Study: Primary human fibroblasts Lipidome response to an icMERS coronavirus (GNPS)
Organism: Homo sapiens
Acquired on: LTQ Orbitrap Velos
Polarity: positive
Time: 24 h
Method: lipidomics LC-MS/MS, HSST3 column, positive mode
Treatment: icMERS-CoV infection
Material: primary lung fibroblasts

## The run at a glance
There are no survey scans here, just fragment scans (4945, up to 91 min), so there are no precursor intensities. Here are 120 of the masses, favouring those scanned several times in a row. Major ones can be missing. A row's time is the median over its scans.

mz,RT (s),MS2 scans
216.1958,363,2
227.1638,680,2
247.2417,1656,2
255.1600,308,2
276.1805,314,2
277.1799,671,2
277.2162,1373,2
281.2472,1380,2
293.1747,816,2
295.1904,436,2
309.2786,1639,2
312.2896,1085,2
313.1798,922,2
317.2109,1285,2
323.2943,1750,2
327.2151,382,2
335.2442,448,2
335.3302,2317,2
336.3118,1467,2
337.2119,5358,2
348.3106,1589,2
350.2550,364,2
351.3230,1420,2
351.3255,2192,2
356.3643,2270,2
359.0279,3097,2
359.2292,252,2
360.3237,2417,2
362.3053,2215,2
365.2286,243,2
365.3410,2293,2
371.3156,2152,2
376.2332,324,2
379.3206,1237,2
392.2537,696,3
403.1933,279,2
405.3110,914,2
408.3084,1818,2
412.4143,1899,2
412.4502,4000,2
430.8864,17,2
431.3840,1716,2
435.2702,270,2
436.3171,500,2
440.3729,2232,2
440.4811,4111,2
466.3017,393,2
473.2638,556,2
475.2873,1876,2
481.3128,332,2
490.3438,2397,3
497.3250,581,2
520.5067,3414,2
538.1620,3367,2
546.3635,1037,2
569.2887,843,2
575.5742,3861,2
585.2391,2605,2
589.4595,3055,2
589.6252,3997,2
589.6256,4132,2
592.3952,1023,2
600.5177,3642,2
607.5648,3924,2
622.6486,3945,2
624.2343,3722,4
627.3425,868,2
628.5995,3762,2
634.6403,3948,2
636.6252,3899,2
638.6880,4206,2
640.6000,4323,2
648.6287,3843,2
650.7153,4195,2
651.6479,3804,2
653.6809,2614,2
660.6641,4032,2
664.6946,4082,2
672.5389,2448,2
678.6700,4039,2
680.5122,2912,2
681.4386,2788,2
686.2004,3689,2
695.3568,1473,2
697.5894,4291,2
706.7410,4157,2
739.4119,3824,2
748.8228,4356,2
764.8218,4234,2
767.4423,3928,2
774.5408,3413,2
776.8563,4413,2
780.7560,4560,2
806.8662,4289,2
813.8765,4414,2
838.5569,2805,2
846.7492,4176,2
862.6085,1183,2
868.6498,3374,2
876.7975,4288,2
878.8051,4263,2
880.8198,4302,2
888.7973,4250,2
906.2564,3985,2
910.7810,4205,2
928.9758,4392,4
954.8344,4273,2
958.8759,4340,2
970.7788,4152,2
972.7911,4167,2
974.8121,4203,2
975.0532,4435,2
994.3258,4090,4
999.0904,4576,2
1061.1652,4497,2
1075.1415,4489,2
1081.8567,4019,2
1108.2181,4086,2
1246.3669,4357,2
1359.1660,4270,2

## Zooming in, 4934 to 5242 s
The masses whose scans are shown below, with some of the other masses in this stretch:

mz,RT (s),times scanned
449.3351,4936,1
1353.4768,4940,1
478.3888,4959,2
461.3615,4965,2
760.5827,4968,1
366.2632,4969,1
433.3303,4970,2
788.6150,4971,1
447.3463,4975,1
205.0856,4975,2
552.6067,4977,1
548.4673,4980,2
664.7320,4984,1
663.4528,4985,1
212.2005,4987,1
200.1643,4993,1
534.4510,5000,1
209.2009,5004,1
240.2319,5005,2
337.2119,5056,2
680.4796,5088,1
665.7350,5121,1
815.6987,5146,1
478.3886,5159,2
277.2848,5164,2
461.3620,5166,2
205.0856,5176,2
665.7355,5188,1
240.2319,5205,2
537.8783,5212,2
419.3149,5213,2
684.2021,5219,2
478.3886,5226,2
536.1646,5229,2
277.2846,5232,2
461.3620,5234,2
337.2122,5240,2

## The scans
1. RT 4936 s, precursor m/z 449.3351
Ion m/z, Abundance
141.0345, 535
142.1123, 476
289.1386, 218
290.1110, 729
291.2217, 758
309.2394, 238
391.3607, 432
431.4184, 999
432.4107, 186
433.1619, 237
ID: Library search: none. No formula scored well.

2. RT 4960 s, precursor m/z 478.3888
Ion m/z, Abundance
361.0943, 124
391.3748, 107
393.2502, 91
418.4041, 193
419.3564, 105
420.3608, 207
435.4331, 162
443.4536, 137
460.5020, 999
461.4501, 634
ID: Tentative composition C29H52NO4+. This scan alone may not settle the call.

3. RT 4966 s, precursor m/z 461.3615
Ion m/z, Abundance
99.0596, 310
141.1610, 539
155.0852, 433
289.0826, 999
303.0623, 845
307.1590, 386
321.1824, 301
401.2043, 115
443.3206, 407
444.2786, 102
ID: Ion formula C29H49O4+; adduct and structure open. This scan alone may not settle the call. Some main peaks are unassigned, so the spectrum may be mixed.

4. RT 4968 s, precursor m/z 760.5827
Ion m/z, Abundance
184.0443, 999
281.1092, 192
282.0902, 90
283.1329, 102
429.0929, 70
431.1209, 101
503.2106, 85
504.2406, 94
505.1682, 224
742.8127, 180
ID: Tentative composition C42H83NO8P+.

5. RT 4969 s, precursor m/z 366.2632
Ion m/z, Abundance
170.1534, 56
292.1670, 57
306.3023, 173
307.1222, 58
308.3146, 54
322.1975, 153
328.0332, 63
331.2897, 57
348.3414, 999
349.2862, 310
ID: Tentative composition C21H36NO4+. This scan alone may not settle the call. Some main peaks are unassigned, so the spectrum may be mixed.

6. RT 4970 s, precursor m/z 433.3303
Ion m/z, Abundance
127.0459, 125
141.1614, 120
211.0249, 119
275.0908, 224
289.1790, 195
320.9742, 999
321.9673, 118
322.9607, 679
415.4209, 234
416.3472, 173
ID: Tentative composition C27H45O4+. This scan alone may not settle the call. Some main peaks are unassigned, so the spectrum may be mixed.

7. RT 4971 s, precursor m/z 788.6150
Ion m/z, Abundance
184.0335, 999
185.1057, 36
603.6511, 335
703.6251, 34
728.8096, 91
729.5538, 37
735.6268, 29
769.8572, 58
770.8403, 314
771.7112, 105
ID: Tentative composition C44H87NO8P+.

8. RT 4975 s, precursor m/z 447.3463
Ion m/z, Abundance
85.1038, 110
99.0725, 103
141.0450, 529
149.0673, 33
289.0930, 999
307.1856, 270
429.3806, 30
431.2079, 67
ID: Tentative composition C28H47O4+. This scan alone may not settle the call. Some main peaks are unassigned, so the spectrum may be mixed.

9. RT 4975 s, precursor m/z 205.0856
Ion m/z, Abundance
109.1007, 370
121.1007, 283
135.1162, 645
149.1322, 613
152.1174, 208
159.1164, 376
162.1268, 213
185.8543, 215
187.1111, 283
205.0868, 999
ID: Tentative composition C12H13O3+. This scan alone may not settle the call.

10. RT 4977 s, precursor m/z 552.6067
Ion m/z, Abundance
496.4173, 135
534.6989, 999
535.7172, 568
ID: Reads as inorganic or metal-containing ion. This scan alone may not settle the call.

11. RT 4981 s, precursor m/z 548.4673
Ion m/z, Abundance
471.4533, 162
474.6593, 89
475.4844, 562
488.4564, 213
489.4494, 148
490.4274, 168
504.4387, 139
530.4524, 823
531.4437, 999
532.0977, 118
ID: Tentative composition C34H62NO4+.

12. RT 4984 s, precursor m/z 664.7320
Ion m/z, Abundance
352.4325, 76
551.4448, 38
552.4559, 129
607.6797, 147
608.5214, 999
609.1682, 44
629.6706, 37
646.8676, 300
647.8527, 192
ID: Reads as inorganic or metal-containing ion.

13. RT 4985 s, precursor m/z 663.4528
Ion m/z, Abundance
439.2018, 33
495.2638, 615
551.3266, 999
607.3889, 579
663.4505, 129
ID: Likely Tris(2,4-di-tert-butylphenyl)phosphate, CC(C)(C)c1ccc(OP(=O)(Oc2ccc(C(C)(C)C)cc2C(C)(C)C)Oc2ccc(C(C)(C)C)cc2C(C)(C)C)c(C(C)(C)C)c1 or a close isomer (C42H63O4P, [M+H]+). Likely class: Organic phosphoric acids and derivatives.
Possible structures for C42H63O4P [M+H]+ (probability):
Tris(2,4-di-tert-butylphenyl)phosphate, CC(C)(C)c1ccc(OP(=O)(Oc2ccc(C(C)(C)C)cc2C(C)(C)C)Oc2ccc(C(C)(C)C)cc2C(C)(C)C)c(C(C)(C)C)c1 49%
tris(3,5-ditert-butylphenyl) phosphate, CC(C)(C)c1cc(OP(=O)(Oc2cc(C(C)(C)C)cc(C(C)(C)C)c2)Oc2cc(C(C)(C)C)cc(C(C)(C)C)c2)cc(C(C)(C)C)c1 4%
something else 47%

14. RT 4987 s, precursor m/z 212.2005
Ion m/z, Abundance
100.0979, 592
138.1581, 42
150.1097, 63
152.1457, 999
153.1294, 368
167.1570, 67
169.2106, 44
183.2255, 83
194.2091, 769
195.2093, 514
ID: Tentative composition C13H26NO+. Some main peaks are unassigned, so the spectrum may be mixed.

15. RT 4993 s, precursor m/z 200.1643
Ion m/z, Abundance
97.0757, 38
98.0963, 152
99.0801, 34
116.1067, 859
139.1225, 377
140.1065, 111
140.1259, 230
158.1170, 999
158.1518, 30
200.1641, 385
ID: Likely formula C11H21NO2 ([M+H]+, ion C11H22NO2+).

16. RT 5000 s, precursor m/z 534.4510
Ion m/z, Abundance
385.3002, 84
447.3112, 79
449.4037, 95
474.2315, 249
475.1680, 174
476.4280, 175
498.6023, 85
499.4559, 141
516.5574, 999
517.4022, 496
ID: Tentative composition C33H60NO4+. This scan alone may not settle the call.

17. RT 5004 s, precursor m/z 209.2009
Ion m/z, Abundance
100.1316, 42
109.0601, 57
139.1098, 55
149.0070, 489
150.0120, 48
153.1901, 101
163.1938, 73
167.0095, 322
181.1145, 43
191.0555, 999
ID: Ion formula C13H25N2+; adduct and structure open. This scan alone may not settle the call. Some main peaks are unassigned, so the spectrum may be mixed.

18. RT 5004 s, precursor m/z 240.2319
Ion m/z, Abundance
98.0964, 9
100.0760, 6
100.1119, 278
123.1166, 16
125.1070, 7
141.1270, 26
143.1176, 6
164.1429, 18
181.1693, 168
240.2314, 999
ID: Tentative composition C15H30NO+.

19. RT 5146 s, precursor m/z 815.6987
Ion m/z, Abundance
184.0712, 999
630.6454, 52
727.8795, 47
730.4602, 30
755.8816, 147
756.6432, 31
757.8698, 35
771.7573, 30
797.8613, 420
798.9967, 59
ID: Level 3: SM 42:1;O2 | C47H95N2O6P | [M+H]+.

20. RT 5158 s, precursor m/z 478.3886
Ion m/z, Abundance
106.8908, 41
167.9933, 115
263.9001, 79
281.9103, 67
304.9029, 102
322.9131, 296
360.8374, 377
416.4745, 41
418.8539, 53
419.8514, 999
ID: Tentative composition C29H52NO4+. This ion alone may not settle the call. Some main peaks are unassigned, so the spectrum may be mixed.

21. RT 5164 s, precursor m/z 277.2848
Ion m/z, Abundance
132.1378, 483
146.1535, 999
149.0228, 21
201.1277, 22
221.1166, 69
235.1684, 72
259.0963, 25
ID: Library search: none. No formula scored well. Low-mass fragments fit 146.1535 C8H20NO+, 132.1378 C7H18NO+.

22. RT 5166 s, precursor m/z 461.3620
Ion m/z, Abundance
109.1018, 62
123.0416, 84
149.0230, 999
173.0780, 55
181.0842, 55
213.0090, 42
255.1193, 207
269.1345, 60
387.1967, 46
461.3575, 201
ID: Likely formula C29H48O4 ([M+H]+, ion C29H49O4+). Likely class: Benzene and substituted derivatives. This scan alone may not settle the call.
Possible structures for C29H48O4 [M+H]+ (probability):
1-O-decyl 2-O-undecyl benzene-1,2-dicarboxylate, CCCCCCCCCCCOC(=O)c1ccccc1C(=O)OCCCCCCCCCC 17%
2-henicosoxycarbonylbenzoic acid, CCCCCCCCCCCCCCCCCCCCCOC(=O)c1ccccc1C(=O)O 13%
something else 70%

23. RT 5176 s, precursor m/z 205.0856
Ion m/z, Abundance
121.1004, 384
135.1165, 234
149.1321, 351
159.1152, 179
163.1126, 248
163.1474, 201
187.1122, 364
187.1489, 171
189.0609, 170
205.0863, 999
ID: Tentative composition C12H13O3+.

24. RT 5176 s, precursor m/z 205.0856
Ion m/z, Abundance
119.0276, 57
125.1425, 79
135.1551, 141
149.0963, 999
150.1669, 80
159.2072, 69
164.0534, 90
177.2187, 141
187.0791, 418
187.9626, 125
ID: Tentative composition C12H13O3+.
Possible structures for C12H12O3 [M+H]+ (probability):
4-ethyl-7-methoxycoumarin, CCc1cc(=O)oc2cc(OC)ccc12 10%
O=CC1C=CC=C2CCC3(OC3C=O)C21 4%
something else 86%

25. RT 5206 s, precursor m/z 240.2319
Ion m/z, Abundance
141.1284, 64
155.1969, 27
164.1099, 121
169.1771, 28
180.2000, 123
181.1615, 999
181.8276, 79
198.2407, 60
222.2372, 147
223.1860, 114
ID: Tentative composition C15H30NO+. This scan alone may not settle the call. Some main peaks are unassigned, so the spectrum may be mixed.

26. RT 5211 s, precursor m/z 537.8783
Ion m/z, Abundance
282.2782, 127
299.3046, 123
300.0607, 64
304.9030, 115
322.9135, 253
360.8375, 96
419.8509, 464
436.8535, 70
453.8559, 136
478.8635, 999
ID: Reads as inorganic or metal-containing ion.

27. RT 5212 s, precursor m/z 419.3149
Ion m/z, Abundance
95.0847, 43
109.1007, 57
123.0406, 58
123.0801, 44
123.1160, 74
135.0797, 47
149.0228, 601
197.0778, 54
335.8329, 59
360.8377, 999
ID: Likely formula C26H42O4 ([M+H]+, ion C26H43O4+). Some main peaks are unassigned, so the spectrum may be mixed.

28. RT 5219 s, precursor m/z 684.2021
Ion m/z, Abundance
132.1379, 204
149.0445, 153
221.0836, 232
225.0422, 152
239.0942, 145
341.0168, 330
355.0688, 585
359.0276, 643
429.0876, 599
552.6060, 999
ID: Reads as siloxane background ion.

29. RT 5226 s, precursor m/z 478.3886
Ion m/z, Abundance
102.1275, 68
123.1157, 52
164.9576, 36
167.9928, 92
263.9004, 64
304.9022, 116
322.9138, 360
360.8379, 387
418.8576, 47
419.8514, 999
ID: Tentative composition C29H52NO4+. This scan alone may not settle the call. Some main peaks are unassigned, so the spectrum may be mixed.

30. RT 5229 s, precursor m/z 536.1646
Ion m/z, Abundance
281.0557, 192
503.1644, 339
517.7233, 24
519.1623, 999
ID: Reads as siloxane background ion. This scan alone may not settle the call.

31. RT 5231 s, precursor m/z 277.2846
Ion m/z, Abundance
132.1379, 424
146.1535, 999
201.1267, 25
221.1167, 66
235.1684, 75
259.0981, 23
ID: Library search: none. No formula scored well. Low-mass fragments fit 146.1535 C8H20NO+, 132.1379 C7H18NO+.

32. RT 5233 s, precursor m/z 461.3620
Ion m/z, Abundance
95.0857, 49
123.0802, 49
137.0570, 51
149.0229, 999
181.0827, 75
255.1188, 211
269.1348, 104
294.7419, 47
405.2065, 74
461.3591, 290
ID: Likely formula C29H48O4 ([M+H]+, ion C29H49O4+). Likely class: Benzene and substituted derivatives. This scan alone may not settle the call.
Possible structures for C29H48O4 [M+H]+ (probability):
1-O-decyl 2-O-undecyl benzene-1,2-dicarboxylate, CCCCCCCCCCCOC(=O)c1ccccc1C(=O)OCCCCCCCCCC 22%
CCCCCCCCCCCCCCOC(=O)c1ccccc1C(=O)OC(C(C)C)C(C)C 4%
2-O-heptan-2-yl 1-O-tetradecyl benzene-1,2-dicarboxylate, CCCCCCCCCCCCCCOC(=O)c1ccccc1C(=O)OC(C)CCCCC 3%
1-O-decyl 2-O-(9-methyldecyl) benzene-1,2-dicarboxylate, CCCCCCCCCCOC(=O)c1ccccc1C(=O)OCCCCCCCCC(C)C 3%
something else 68%

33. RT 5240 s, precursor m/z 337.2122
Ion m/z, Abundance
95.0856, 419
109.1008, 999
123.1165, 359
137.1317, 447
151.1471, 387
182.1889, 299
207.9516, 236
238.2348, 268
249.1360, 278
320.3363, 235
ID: Tentative composition C18H29N2O4+. This scan alone may not settle the call.

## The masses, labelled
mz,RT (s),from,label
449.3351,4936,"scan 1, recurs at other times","unknown (perhaps background, or a peak's tail)"
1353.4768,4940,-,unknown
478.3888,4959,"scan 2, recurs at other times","tentatively C29H52NO4+ (perhaps background, or a peak's tail)"
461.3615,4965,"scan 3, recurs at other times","probably C29H49O4+ (the spectrum may be mixed) (perhaps background, or a peak's tail)"
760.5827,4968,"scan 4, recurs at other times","tentatively C42H83NO8P+ (perhaps background, or a peak's tail)"
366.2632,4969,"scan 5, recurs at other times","tentatively C21H36NO4+ (the spectrum may be mixed) (perhaps background, or a peak's tail)"
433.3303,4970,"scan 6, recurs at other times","tentatively C27H45O4+ (the spectrum may be mixed) (perhaps background, or a peak's tail)"
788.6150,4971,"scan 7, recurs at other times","tentatively C44H87NO8P+ (perhaps background, or a peak's tail)"
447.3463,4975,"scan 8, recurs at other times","tentatively C28H47O4+ (the spectrum may be mixed) (perhaps background, or a peak's tail)"
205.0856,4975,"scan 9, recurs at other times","tentatively C12H13O3+ (perhaps background, or a peak's tail)"
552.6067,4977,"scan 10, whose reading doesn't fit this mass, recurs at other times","unknown (perhaps background, or a peak's tail)"
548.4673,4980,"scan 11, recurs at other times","tentatively C34H62NO4+ (perhaps background, or a peak's tail)"
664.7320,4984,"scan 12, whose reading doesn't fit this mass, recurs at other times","unknown (perhaps background, or a peak's tail)"
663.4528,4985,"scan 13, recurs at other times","likely Tris(2,4-di-tert-butylphenyl)phosphate or an isomer, C42H63O4P [M+H]+, usually a lab contaminant (perhaps background, or a peak's tail)"
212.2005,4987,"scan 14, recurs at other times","tentatively C13H26NO+ (the spectrum may be mixed) (perhaps background, or a peak's tail)"
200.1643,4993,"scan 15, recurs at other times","probably C11H21NO2 [M+H]+ (perhaps background, or a peak's tail)"
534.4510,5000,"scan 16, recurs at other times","tentatively C33H60NO4+ (perhaps background, or a peak's tail)"
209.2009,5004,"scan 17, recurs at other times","probably C13H25N2+ (the spectrum may be mixed) (perhaps background, or a peak's tail)"
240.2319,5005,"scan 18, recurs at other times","tentatively C15H30NO+ (perhaps background, or a peak's tail)"
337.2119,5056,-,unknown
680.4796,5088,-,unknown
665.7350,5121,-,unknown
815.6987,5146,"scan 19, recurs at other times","SM 42:1;O2, C47H95N2O6P [M+H]+ (perhaps background, or a peak's tail)"
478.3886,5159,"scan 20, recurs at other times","tentatively C29H52NO4+ (the spectrum may be mixed) (perhaps background, or a peak's tail)"
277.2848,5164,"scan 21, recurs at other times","unknown (perhaps background, or a peak's tail)"
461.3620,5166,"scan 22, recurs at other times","probably C29H48O4 [M+H]+ (perhaps background, or a peak's tail)"
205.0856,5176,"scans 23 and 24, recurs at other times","tentatively C12H13O3+ (perhaps background, or a peak's tail)"
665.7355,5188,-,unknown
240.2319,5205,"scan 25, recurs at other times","tentatively C15H30NO+ (the spectrum may be mixed) (perhaps background, or a peak's tail)"
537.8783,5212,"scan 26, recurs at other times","probably an inorganic or metal-containing ion (perhaps background, or a peak's tail)"
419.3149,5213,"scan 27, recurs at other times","probably C26H42O4 [M+H]+ (the spectrum may be mixed) (perhaps background, or a peak's tail)"
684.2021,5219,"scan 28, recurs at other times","probably a siloxane background ion (perhaps background, or a peak's tail)"
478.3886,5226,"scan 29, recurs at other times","tentatively C29H52NO4+ (the spectrum may be mixed) (perhaps background, or a peak's tail)"
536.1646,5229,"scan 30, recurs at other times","probably a siloxane background ion (perhaps background, or a peak's tail)"
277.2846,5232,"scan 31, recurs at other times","unknown (perhaps background, or a peak's tail)"
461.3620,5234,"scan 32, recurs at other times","probably C29H48O4 [M+H]+ (perhaps background, or a peak's tail)"
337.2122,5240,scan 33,tentatively C18H29N2O4+